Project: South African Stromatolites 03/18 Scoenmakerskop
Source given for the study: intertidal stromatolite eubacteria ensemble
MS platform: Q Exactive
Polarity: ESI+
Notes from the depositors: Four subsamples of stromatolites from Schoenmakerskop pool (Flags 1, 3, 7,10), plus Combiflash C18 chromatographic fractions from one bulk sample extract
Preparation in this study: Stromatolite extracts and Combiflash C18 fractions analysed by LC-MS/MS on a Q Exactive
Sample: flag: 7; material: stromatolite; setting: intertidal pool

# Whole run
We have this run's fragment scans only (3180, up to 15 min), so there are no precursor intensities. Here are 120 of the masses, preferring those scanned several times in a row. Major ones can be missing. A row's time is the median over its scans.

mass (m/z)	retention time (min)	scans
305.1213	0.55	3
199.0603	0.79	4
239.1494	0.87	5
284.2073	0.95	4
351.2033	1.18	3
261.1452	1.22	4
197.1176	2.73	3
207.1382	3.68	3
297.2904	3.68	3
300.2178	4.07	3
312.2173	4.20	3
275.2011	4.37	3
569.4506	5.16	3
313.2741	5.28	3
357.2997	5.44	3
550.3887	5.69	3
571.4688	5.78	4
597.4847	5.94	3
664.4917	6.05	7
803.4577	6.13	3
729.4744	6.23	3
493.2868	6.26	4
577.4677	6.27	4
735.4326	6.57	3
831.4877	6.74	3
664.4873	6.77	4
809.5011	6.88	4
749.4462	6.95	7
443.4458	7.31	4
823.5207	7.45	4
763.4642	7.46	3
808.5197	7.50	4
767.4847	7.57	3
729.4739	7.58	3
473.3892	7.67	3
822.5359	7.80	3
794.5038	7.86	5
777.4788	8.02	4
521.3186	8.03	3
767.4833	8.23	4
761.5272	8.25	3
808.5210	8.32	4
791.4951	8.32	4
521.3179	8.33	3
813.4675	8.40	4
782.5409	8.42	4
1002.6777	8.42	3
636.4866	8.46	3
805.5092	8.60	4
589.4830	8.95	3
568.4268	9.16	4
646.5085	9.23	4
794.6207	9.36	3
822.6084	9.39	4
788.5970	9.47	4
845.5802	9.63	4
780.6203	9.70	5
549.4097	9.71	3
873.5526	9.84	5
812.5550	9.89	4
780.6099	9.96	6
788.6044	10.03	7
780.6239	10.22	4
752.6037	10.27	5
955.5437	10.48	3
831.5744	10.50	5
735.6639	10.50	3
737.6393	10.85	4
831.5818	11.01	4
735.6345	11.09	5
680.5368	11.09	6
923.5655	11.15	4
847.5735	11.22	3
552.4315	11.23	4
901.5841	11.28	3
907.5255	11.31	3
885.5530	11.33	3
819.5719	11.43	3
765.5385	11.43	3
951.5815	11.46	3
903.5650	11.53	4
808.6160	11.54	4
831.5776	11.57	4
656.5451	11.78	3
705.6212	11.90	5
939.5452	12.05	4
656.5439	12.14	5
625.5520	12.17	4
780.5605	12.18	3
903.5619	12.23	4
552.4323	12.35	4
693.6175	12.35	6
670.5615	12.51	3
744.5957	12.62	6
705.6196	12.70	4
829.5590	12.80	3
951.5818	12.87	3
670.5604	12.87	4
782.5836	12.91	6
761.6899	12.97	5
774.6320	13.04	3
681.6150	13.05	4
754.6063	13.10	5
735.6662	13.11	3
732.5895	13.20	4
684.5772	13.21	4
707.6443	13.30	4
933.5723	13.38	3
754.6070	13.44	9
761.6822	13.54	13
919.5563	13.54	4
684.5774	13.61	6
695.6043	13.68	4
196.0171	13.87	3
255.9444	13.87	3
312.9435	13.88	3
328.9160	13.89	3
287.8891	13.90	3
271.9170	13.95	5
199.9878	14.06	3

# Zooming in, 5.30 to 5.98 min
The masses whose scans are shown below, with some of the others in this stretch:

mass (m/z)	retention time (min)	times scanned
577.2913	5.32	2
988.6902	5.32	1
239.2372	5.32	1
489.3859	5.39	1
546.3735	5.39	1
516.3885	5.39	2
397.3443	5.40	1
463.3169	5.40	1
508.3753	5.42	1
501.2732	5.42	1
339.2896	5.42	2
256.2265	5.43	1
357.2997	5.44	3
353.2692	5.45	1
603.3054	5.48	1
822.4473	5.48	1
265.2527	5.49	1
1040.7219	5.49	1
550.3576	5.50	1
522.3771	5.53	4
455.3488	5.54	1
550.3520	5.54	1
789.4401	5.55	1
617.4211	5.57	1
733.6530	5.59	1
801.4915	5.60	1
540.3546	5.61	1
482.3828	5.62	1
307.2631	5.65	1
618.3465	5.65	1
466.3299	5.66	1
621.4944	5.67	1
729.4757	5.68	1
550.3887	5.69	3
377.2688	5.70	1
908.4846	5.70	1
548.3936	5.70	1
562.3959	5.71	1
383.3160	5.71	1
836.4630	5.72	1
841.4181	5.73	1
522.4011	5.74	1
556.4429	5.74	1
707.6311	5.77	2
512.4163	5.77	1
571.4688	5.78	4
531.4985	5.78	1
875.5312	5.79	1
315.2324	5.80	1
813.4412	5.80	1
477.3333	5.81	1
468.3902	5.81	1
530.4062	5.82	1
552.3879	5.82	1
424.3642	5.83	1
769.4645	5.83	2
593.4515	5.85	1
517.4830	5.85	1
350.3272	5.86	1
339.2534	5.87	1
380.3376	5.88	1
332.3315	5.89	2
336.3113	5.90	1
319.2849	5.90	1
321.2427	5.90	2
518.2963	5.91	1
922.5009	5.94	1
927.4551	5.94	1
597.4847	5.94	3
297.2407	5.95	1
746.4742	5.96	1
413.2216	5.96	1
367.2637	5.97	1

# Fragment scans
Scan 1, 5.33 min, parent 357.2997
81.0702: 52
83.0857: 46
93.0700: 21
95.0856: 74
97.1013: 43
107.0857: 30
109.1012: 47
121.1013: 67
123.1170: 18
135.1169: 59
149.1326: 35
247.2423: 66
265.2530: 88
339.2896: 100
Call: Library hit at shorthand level: MG 18:1 | C21H40O4 | [M+H]+. Class: monoacylglycerol.
Peaks: 81.0702 C6H9+; 83.0857 C6H11+; 93.0700 C7H9+; 95.0856 C7H11+; 97.1013 C7H13+; 107.0857 C8H11+; 109.1012 C8H13+; 121.1013 C9H13+; 123.1170 C9H15+; 135.1169 C10H15+; 149.1326 C11H17+; 247.2423 C18H31+; 265.2530 C18H33O+ (C3H8O3 lost); 339.2896 C21H39O3+ (H2O lost)

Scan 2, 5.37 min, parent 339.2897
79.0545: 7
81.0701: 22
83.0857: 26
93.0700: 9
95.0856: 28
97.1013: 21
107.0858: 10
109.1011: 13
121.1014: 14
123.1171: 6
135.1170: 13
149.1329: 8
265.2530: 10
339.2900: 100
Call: Comes out with scan 1, and the two masses fit one molecule, C21H40O4, as [M+H]+ there and [M+H-H2O]+ here. That would make the ion C21H39O3+.
Peaks: 79.0545 C6H7+; 81.0701 C6H9+; 83.0857 C6H11+; 93.0700 C7H9+; 95.0856 C7H11+; 97.1013 C7H13+; 107.0858 C8H11+; 109.1011 C8H13+; 121.1014 C9H13+; 123.1171 C9H15+; 135.1170 C10H15+; 149.1329 C11H17+ (C10H22O3 lost); 265.2530 C18H33O+ (C3H6O2 lost); 339.2900 C21H39O3+ (precursor)

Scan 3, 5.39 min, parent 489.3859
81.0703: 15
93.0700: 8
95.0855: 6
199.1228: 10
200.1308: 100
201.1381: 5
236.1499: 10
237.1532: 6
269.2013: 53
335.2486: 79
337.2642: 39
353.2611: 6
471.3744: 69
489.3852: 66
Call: Best ion formula, uncertain: C33H49N2O+. (p = 0.76).
Peaks: 81.0703 C6H9+; 93.0700 C7H9+; 95.0855 C7H11+; 199.1228 C13H15N2+; 200.1308 C13H16N2+•; 201.1381 C13H17N2+; 269.2013 C18H25N2+; 335.2486 C23H31N2+ (C10H18O lost); 337.2642 C23H33N2+ (C10H16O lost); 471.3744 C33H47N2+ (H2O lost); 489.3852 C33H49N2O+ (precursor)

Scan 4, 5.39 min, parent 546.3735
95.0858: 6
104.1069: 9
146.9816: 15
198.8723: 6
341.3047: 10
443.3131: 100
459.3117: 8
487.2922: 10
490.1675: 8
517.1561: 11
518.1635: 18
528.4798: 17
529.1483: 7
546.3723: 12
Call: Fragments with one fitting formula: 104.1069 C5H14NO+, 95.0858 C7H11+.

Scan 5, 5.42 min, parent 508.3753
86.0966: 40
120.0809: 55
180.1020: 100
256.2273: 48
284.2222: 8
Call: Tentative formulas, best first: C28H50N3O5+ 0.53; C26H55NO6P+ 0.45. If right, neutral C28H49N3O5, [M+H]+. Assuming C28H50N3O5+: assigned product ions: 284.2222 C16H30NO3+, 256.2273 C15H30NO2+, 180.1020 C10H14NO2+, 120.0809 C8H10N+, 86.0966 C5H12N+.

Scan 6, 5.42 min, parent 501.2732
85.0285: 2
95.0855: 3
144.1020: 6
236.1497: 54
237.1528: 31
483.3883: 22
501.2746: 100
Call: Likely formula C26H42N2O5 ([M+K]+, ion C26H42KN2O5+). (p = 0.88). Likely class: Carboxylic acids and derivatives. This ion alone may not settle the call.
Peaks: 85.0285 C4H5O2+; 95.0855 C7H11+; 144.1020 C7H14NO2+; 236.1497 C10H22NO5+; 501.2746 C26H42KN2O5+ (precursor)

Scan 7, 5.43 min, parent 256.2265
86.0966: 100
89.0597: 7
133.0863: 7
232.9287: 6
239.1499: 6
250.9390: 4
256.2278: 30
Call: Fragments with one fitting formula: 89.0597 C4H9O2+, 86.0966 C5H12N+. Tentative formulas, best first: C15H30NO2+ 0.14.

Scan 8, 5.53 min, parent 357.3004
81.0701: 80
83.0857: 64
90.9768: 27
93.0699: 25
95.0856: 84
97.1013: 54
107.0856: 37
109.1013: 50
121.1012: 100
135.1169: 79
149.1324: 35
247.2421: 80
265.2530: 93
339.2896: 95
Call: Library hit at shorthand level: MG 18:1 | C21H40O4 | [M+H]+. The chain is known only by its carbons and double bonds. Belongs to monoacylglycerol.
Peaks: 81.0701 C6H9+; 83.0857 C6H11+; 93.0699 C7H9+; 95.0856 C7H11+; 97.1013 C7H13+; 107.0856 C8H11+; 109.1013 C8H13+; 121.1012 C9H13+; 135.1169 C10H15+; 149.1324 C11H17+; 247.2421 C18H31+; 265.2530 C18H33O+ (C3H8O3 lost); 339.2896 C21H39O3+ (H2O lost)

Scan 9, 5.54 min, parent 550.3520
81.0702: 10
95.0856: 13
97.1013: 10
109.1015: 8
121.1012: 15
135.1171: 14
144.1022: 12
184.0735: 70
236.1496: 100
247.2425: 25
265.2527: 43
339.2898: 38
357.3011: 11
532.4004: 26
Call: Fragments with one fitting formula: 144.1022 C7H14NO2+, 135.1171 C10H15+, 121.1012 C9H13+, 109.1015 C8H13+, 97.1013 C7H13+, 95.0856 C7H11+, 81.0702 C6H9+. Tentative formulas, best first: C27H53NO8P+ 0.30; C34H48NO5+ 0.17.

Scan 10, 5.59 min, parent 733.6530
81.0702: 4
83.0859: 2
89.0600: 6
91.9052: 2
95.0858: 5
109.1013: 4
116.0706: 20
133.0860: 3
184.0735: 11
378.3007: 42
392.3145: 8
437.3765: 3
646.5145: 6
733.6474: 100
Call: Fragments with one fitting formula: 133.0860 C6H13O3+, 116.0706 C5H10NO2+, 109.1013 C8H13+, 95.0858 C7H11+, 89.0600 C4H9O2+, 83.0859 C6H11+, 81.0702 C6H9+.

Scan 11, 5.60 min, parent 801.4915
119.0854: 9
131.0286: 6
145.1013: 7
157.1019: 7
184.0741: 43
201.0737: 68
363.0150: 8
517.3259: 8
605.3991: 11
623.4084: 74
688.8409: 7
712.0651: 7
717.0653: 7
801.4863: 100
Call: Fragments with one fitting formula: 157.1019 C12H13+, 145.1013 C11H13+, 119.0854 C9H11+.

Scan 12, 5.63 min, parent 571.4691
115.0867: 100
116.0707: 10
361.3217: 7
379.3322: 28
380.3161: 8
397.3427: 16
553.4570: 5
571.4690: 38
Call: Likely formula C32H62N2O6 ([M+H]+, ion C32H63N2O6+). (p = 0.99). Likely class: Carboxylic acids and derivatives.
Peaks: 115.0867 C5H11N2O+; 116.0707 C5H10NO2+; 379.3322 C23H43N2O2+ (C9H20O4 lost); 380.3161 C23H42NO3+ (C9H21NO3 lost); 397.3427 C23H45N2O3+ (C9H18O3 lost); 553.4570 C32H61N2O5+ (H2O lost); 571.4690 C32H63N2O6+ (precursor)

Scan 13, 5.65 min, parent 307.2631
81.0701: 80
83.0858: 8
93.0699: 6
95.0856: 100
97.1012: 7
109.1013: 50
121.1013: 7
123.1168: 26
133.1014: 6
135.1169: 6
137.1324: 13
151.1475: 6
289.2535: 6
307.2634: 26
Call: Likely formula C20H34O2 ([M+H]+, ion C20H35O2+). (p = 0.95). Likely class: Fatty Acyls.
Peaks: 81.0701 C6H9+; 83.0858 C6H11+; 93.0699 C7H9+; 95.0856 C7H11+; 97.1012 C7H13+; 109.1013 C8H13+ (C12H22O2 lost); 121.1013 C9H13+ (C11H22O2 lost); 123.1168 C9H15+ (C11H20O2 lost); 133.1014 C10H13+ (C10H22O2 lost); 135.1169 C10H15+ (C10H20O2 lost); 137.1324 C10H17+ (C10H18O2 lost); 151.1475 C11H19+ (C9H16O2 lost); 289.2535 C20H33O+ (H2O lost); 307.2634 C20H35O2+ (precursor)

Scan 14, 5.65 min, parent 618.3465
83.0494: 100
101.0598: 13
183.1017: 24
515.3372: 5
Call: Fragments with one fitting formula: 101.0598 C5H9O2+, 83.0494 C5H7O+.

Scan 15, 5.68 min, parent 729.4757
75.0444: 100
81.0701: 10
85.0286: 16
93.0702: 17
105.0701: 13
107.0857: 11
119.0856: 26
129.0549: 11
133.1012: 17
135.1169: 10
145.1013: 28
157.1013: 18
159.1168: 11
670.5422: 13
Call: Best ion formula, uncertain: C46H65O7+. (p = 0.81).
Peaks: 75.0444 C3H7O2+; 81.0701 C6H9+; 85.0286 C4H5O2+; 93.0702 C7H9+; 105.0701 C8H9+; 107.0857 C8H11+; 119.0856 C9H11+; 129.0549 C6H9O3+; 133.1012 C10H13+; 135.1169 C10H15+; 145.1013 C11H13+; 157.1013 C12H13+; 159.1168 C12H15+

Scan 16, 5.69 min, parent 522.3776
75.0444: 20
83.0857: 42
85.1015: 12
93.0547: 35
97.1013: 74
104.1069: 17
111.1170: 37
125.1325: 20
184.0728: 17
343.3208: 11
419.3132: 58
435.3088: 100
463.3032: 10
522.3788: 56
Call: Best ion formula, uncertain: C28H53NNaO6+. A better scan would help confirm this. (p = 0.74).
Peaks: 75.0444 C3H7O2+; 83.0857 C6H11+; 85.1015 C6H13+; 93.0547 C3H9O3+; 97.1013 C7H13+; 104.1069 C5H14NO+; 111.1170 C8H15+; 125.1325 C9H17+; 343.3208 C21H43O3+ (C7H10NNaO3 lost); 419.3132 C24H44NaO4+ (C4H9NO2 lost); 463.3032 C25H44NaO6+ (C3H9N lost); 522.3788 C28H53NNaO6+ (precursor)

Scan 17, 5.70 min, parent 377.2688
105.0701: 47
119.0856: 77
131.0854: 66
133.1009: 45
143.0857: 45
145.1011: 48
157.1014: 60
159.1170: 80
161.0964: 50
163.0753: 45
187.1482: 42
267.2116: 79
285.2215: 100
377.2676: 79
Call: Probably MG 20:5, C23H36O4, as [M+H]+. (p = 0.77).
Peaks: 105.0701 C8H9+; 119.0856 C9H11+; 131.0854 C10H11+; 133.1009 C10H13+; 143.0857 C11H11+; 145.1011 C11H13+; 157.1014 C12H13+; 159.1170 C12H15+; 161.0964 C11H13O+; 163.0753 C10H11O2+; 187.1482 C14H19+ (C9H18O4 lost); 267.2116 C20H27+; 285.2215 C20H29O+ (C3H8O3 lost); 377.2676 C23H37O4+ (precursor)

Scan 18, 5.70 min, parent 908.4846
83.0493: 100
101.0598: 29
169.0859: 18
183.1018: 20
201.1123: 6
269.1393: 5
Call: Fragments with one fitting formula: 101.0598 C5H9O2+, 83.0493 C5H7O+.

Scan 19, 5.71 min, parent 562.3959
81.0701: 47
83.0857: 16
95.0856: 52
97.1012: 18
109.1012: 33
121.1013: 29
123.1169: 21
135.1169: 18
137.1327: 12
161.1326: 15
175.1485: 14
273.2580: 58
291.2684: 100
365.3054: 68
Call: Tentative formulas, best first: C29H56NO9+ 0.75. Assuming C29H56NO9+: assigned ions: 365.3054 C23H41O3+, 291.2684 C20H35O+, 273.2580 C20H33+, 175.1485 C13H19+, 161.1326 C12H17+, 137.1327 C10H17+, 135.1169 C10H15+, 123.1169 C9H15+, 121.1013 C9H13+, 109.1012 C8H13+, 97.1012 C7H13+, 95.0856 C7H11+, 83.0857 C6H11+, 81.0701 C6H9+.

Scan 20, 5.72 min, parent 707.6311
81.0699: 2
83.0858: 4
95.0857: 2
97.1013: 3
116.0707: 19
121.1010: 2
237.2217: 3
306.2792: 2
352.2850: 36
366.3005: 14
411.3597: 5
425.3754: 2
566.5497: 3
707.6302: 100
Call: Fragments with one fitting formula: 121.1010 C9H13+, 116.0707 C5H10NO2+, 97.1013 C7H13+, 83.0858 C6H11+, 81.0699 C6H9+. Tentative formulas, best first: C43H83N2O5+ 0.41.

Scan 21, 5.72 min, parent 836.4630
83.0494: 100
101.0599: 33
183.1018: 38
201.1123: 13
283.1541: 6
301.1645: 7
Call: Fragments with one fitting formula: 101.0599 C5H9O2+, 83.0494 C5H7O+.

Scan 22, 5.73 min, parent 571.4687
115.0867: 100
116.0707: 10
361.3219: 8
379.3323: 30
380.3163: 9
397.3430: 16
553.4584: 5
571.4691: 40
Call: Likely formula C32H62N2O6 ([M+H]+, ion C32H63N2O6+). (p = 0.99). Likely class: Carboxylic acids and derivatives.
Peaks: 115.0867 C5H11N2O+; 116.0707 C5H10NO2+; 379.3323 C23H43N2O2+ (C9H20O4 lost); 380.3163 C23H42NO3+ (C9H21NO3 lost); 397.3430 C23H45N2O3+ (C9H18O3 lost); 553.4584 C32H61N2O5+ (H2O lost); 571.4691 C32H63N2O6+ (precursor)

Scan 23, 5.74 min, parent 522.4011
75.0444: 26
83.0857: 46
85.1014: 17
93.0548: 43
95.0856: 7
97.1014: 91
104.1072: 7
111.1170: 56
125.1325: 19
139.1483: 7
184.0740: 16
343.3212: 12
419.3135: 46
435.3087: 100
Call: Ion formula C27H56NO8+; adduct and structure open. (p = 0.96).
Peaks: 75.0444 C3H7O2+; 83.0857 C6H11+; 85.1014 C6H13+; 93.0548 C3H9O3+; 95.0856 C7H11+; 97.1014 C7H13+; 111.1170 C8H15+; 125.1325 C9H17+; 139.1483 C10H19+; 343.3212 C21H43O3+ (C6H13NO5 lost)

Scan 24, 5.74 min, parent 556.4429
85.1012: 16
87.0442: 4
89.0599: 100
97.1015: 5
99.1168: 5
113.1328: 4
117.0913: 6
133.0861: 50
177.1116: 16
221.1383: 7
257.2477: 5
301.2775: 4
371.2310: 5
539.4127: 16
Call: [M+NH4]+ of C28H58O9; a weak lead is Octaethylene glycol monododecyl ether, CCCCCCCCCCCCOCCOCCOCCOCCOCCOCCOCCOCCO or something close to it. (p = 0.58). Likely class: Organooxygen compounds.
Peaks: 85.1012 C6H13+; 87.0442 C4H7O2+; 89.0599 C4H9O2+; 97.1015 C7H13+; 99.1168 C7H15+; 113.1328 C8H17+; 117.0913 C6H13O2+; 133.0861 C6H13O3+; 177.1116 C8H17O4+; 221.1383 C10H21O5+; 257.2477 C16H33O2+

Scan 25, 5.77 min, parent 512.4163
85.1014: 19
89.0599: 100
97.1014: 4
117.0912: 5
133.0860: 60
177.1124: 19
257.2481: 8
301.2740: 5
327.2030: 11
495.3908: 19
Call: [M+NH4]+ of C26H54O8; probably Dodecylheptaglycol, CCCCCCCCCCCCOCCOCCOCCOCCOCCOCCOCCO or a near isomer. (p = 0.70). Likely class: Organooxygen compounds.
Peaks: 85.1014 C6H13+; 89.0599 C4H9O2+; 97.1014 C7H13+; 117.0912 C6H13O2+; 133.0860 C6H13O3+; 177.1124 C8H17O4+; 257.2481 C16H33O2+; 327.2030 C14H31O8+ (C12H27N lost); 495.3908 C26H55O8+ (NH3 lost)

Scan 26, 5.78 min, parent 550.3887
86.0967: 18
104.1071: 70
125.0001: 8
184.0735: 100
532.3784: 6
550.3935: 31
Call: LPC 20:1, C28H56NO7P, [M+H]+; lysophosphatidylcholine by its class-specific fragments.
Peaks: 86.0967 C5H12N+; 104.1071 C5H14NO+; 125.0001 C2H6O4P+; 184.0735 C5H15NO4P+; 532.3784 C28H55NO6P+ (H2O lost); 550.3935 C28H57NO7P+ (precursor)

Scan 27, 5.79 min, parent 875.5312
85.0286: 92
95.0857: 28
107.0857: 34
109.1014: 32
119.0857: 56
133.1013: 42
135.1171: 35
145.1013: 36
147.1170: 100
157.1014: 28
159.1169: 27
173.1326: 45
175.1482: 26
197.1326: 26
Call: Fragments with one fitting formula: 173.1326 C13H17+, 159.1169 C12H15+, 157.1014 C12H13+, 147.1170 C11H15+, 145.1013 C11H13+, 135.1171 C10H15+, 133.1013 C10H13+, 119.0857 C9H11+, 109.1014 C8H13+, 107.0857 C8H11+, 95.0857 C7H11+, 85.0286 C4H5O2+.

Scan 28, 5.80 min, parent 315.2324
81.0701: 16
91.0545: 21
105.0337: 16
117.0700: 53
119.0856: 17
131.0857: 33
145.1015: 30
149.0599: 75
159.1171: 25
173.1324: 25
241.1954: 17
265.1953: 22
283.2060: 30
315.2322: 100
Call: A weak lead: FA 20:5;O methyl ester, C21H32O3, [M+H-H2O]+. (p = 0.54).
Peaks: 81.0701 C6H9+; 91.0545 C7H7+; 105.0337 C7H5O+; 117.0700 C9H9+ (C12H22O2 lost); 119.0856 C9H11+ (C12H20O2 lost); 131.0857 C10H11+ (C11H20O2 lost); 145.1015 C11H13+ (C10H18O2 lost); 149.0599 C9H9O2+ (C12H22 lost); 159.1171 C12H15+ (C9H16O2 lost); 173.1324 C13H17+ (C8H14O2 lost); 241.1954 C18H25+ (C3H6O2 lost); 265.1953 C20H25+; 283.2060 C20H27O+ (CH4O lost); 315.2322 C21H31O2+ (precursor)

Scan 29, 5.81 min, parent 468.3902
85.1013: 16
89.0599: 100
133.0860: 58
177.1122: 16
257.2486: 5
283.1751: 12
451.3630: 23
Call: Likely formula C24H50O7 ([M+NH4]+, ion C24H54NO7+). (p = 0.82). Likely class: Organooxygen compounds.
Ranked candidates for C24H50O7 [M+NH4]+: Hexaethylene glycol monododecyl ether, CCCCCCCCCCCCOCCOCCOCCOCCOCCOCCO (0.38); CCCCCCCCCCC(C)OCCOCCOCCOCCOCCOCCO (in silico) (0.05); something else (0.57)
Peaks: 85.1013 C6H13+; 257.2486 C16H33O2+; 283.1751 C12H27O7+ (C12H27N lost); 451.3630 C24H51O7+ (NH3 lost)

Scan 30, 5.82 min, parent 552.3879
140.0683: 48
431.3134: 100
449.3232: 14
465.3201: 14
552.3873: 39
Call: Best ion formula, uncertain: C29H55NNaO7+. (p = 0.50).
Peaks: 140.0683 C5H11NNaO2+; 431.3134 C25H44NaO4+ (C4H11NO3 lost); 449.3232 C25H46NaO5+ (C4H9NO2 lost); 552.3873 C29H55NNaO7+ (precursor)

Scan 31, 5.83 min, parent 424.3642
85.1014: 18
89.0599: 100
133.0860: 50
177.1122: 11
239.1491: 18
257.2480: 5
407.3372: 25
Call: [M+NH4]+ of C22H46O6; probably Laureth-5, CCCCCCCCCCCCOCCOCCOCCOCCOCCO or a near isomer. (p = 0.73).
Peaks: 85.1014 C6H13+; 239.1491 C10H23O6+ (C12H27N lost); 407.3372 C22H47O6+ (NH3 lost)

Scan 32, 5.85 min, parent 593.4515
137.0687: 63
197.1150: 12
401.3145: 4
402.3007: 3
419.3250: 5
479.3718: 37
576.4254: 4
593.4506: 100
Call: This mass peaks at the same time as that of scan 12, and together they fit one molecule, C32H62N2O6, as [M+H]+ there and [M+Na]+ here. That would make the ion C32H62N2NaO6+.
Peaks: 137.0687 C5H10N2NaO+; 197.1150 C9H18NaO3+; 401.3145 C23H42N2NaO2+ (C9H20O4 lost); 419.3250 C23H44N2NaO3+ (C9H18O3 lost); 576.4254 C32H59NNaO6+ (NH3 lost); 593.4506 C32H62N2NaO6+ (precursor)

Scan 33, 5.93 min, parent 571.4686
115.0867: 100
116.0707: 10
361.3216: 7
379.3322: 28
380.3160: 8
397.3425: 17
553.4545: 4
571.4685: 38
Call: Likely formula C32H62N2O6 ([M+H]+, ion C32H63N2O6+). (p = 0.99).
Peaks: 115.0867 C5H11N2O+; 116.0707 C5H10NO2+; 379.3322 C23H43N2O2+ (C9H20O4 lost); 380.3160 C23H42NO3+ (C9H21NO3 lost); 397.3425 C23H45N2O3+ (C9H18O3 lost); 571.4685 C32H63N2O6+ (precursor)

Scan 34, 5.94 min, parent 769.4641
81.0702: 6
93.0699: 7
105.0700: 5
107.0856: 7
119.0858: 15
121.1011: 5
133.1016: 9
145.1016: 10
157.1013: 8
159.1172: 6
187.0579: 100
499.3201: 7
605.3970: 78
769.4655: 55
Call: Likely formula C46H66O8 ([M+Na]+, ion C46H66NaO8+). (p = 0.88). Likely class: Prenol lipids.
Peaks: 81.0702 C6H9+; 93.0699 C7H9+; 105.0700 C8H9+; 107.0856 C8H11+; 119.0858 C9H11+; 121.1011 C9H13+; 133.1016 C10H13+; 145.1016 C11H13+; 157.1013 C12H13+; 159.1172 C12H15+; 187.0579 C6H12NaO5+; 605.3970 C40H54NaO3+ (C6H12O5 lost); 769.4655 C46H66NaO8+ (precursor)

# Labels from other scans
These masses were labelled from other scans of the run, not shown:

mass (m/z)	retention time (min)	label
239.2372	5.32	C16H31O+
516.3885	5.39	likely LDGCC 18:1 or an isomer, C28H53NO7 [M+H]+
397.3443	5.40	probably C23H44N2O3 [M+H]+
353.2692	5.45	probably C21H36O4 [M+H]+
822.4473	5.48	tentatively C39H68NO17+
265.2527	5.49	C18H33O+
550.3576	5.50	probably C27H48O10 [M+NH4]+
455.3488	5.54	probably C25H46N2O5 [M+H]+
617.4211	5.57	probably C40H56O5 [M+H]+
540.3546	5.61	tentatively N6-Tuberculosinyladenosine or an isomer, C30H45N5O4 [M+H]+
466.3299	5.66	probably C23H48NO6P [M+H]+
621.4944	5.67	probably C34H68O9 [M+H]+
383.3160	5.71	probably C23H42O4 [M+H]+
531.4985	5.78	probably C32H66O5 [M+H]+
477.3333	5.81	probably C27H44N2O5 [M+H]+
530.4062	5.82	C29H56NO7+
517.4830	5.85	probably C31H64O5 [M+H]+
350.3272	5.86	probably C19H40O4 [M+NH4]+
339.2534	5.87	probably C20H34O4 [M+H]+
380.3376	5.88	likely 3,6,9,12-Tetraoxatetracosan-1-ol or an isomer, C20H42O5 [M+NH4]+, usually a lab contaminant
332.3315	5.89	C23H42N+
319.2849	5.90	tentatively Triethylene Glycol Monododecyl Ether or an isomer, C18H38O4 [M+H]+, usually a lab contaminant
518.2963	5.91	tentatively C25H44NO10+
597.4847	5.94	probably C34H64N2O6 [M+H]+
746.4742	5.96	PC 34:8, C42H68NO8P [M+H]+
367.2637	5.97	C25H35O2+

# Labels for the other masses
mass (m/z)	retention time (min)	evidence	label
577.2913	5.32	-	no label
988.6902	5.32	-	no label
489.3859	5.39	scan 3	tentatively C33H49N2O+
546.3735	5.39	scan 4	no label
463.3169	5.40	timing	probably [M+H]+ of the molecule that gives 501.2732 (C26H42N2O5)
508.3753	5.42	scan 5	no label
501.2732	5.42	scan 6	probably C26H42N2O5 [M+K]+
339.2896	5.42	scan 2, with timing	probably [M+H-H2O]+ of the molecule that gives 357.2997 (putatively MG 18:1)
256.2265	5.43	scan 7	no label
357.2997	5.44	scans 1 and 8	putatively MG 18:1, C21H40O4 [M+H]+
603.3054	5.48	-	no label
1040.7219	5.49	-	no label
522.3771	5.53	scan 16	tentatively C28H53NNaO6+
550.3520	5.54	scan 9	no label
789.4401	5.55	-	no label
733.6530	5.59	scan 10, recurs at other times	no label (perhaps background, or a peak's tail)
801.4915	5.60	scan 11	no label
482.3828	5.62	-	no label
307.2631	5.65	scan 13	probably C20H34O2 [M+H]+
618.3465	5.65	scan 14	no label
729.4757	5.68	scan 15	tentatively C46H65O7+
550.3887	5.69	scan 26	LPC 20:1, C28H56NO7P [M+H]+
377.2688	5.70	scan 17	likely MG 20:5, C23H36O4 [M+H]+
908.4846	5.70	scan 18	no label
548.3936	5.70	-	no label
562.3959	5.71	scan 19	no label
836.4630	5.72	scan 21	no label
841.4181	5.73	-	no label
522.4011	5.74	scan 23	C27H56NO8+
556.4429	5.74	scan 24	tentatively Octaethylene glycol monododecyl ether or an isomer, C28H58O9 [M+NH4]+, usually a lab contaminant
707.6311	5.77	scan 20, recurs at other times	no label (perhaps background, or a peak's tail)
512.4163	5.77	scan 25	likely Dodecylheptaglycol or an isomer, C26H54O8 [M+NH4]+, usually a lab contaminant
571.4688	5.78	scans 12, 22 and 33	probably C32H62N2O6 [M+H]+
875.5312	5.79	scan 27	no label
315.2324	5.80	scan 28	tentatively FA 20:5;O methyl ester, C21H32O3 [M+H-H2O]+
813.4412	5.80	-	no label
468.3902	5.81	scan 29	probably C24H50O7 [M+NH4]+, in a PEG-type series, so probably a contaminant
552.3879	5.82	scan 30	tentatively C29H55NNaO7+
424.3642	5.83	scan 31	likely Laureth-5 or an isomer, C22H46O6 [M+NH4]+, usually a lab contaminant
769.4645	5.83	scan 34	probably C46H66O8 [M+Na]+
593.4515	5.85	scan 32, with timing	probably [M+Na]+ of the molecule that gives 571.4688 (C32H62N2O6)
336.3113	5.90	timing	probably [M+NH4]+ of the molecule that gives 319.2849 (tentatively Triethylene Glycol Monododecyl Ether or an isomer), usually a lab contaminant
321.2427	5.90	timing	probably [M+H-H2O]+ of the molecule that gives 339.2534 (C20H34O4)
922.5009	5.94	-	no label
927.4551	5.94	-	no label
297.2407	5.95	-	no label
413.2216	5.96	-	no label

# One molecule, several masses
- At 5.42 min, 2 masses probably come from one molecule, C26H42N2O5: 501.2732 [M+K]+ and 463.3169 [M+H]+.
- At 5.44 min, 2 masses probably come from one molecule, putatively MG 18:1 (C21H40O4): 357.2997 [M+H]+ and 339.2896 [M+H-H2O]+.
- At 5.78 min, 2 masses probably come from one molecule, C32H62N2O6: 571.4688 [M+H]+ and 593.4515 [M+Na]+.
- At 5.87 min, 2 masses probably come from one molecule, C20H34O4: 339.2534 [M+H]+ and 321.2427 [M+H-H2O]+.
- At 5.90 min, 2 masses probably come from one molecule, tentatively Triethylene Glycol Monododecyl Ether or an isomer (C18H38O4), usually a lab contaminant: 319.2849 [M+H]+ and 336.3113 [M+NH4]+.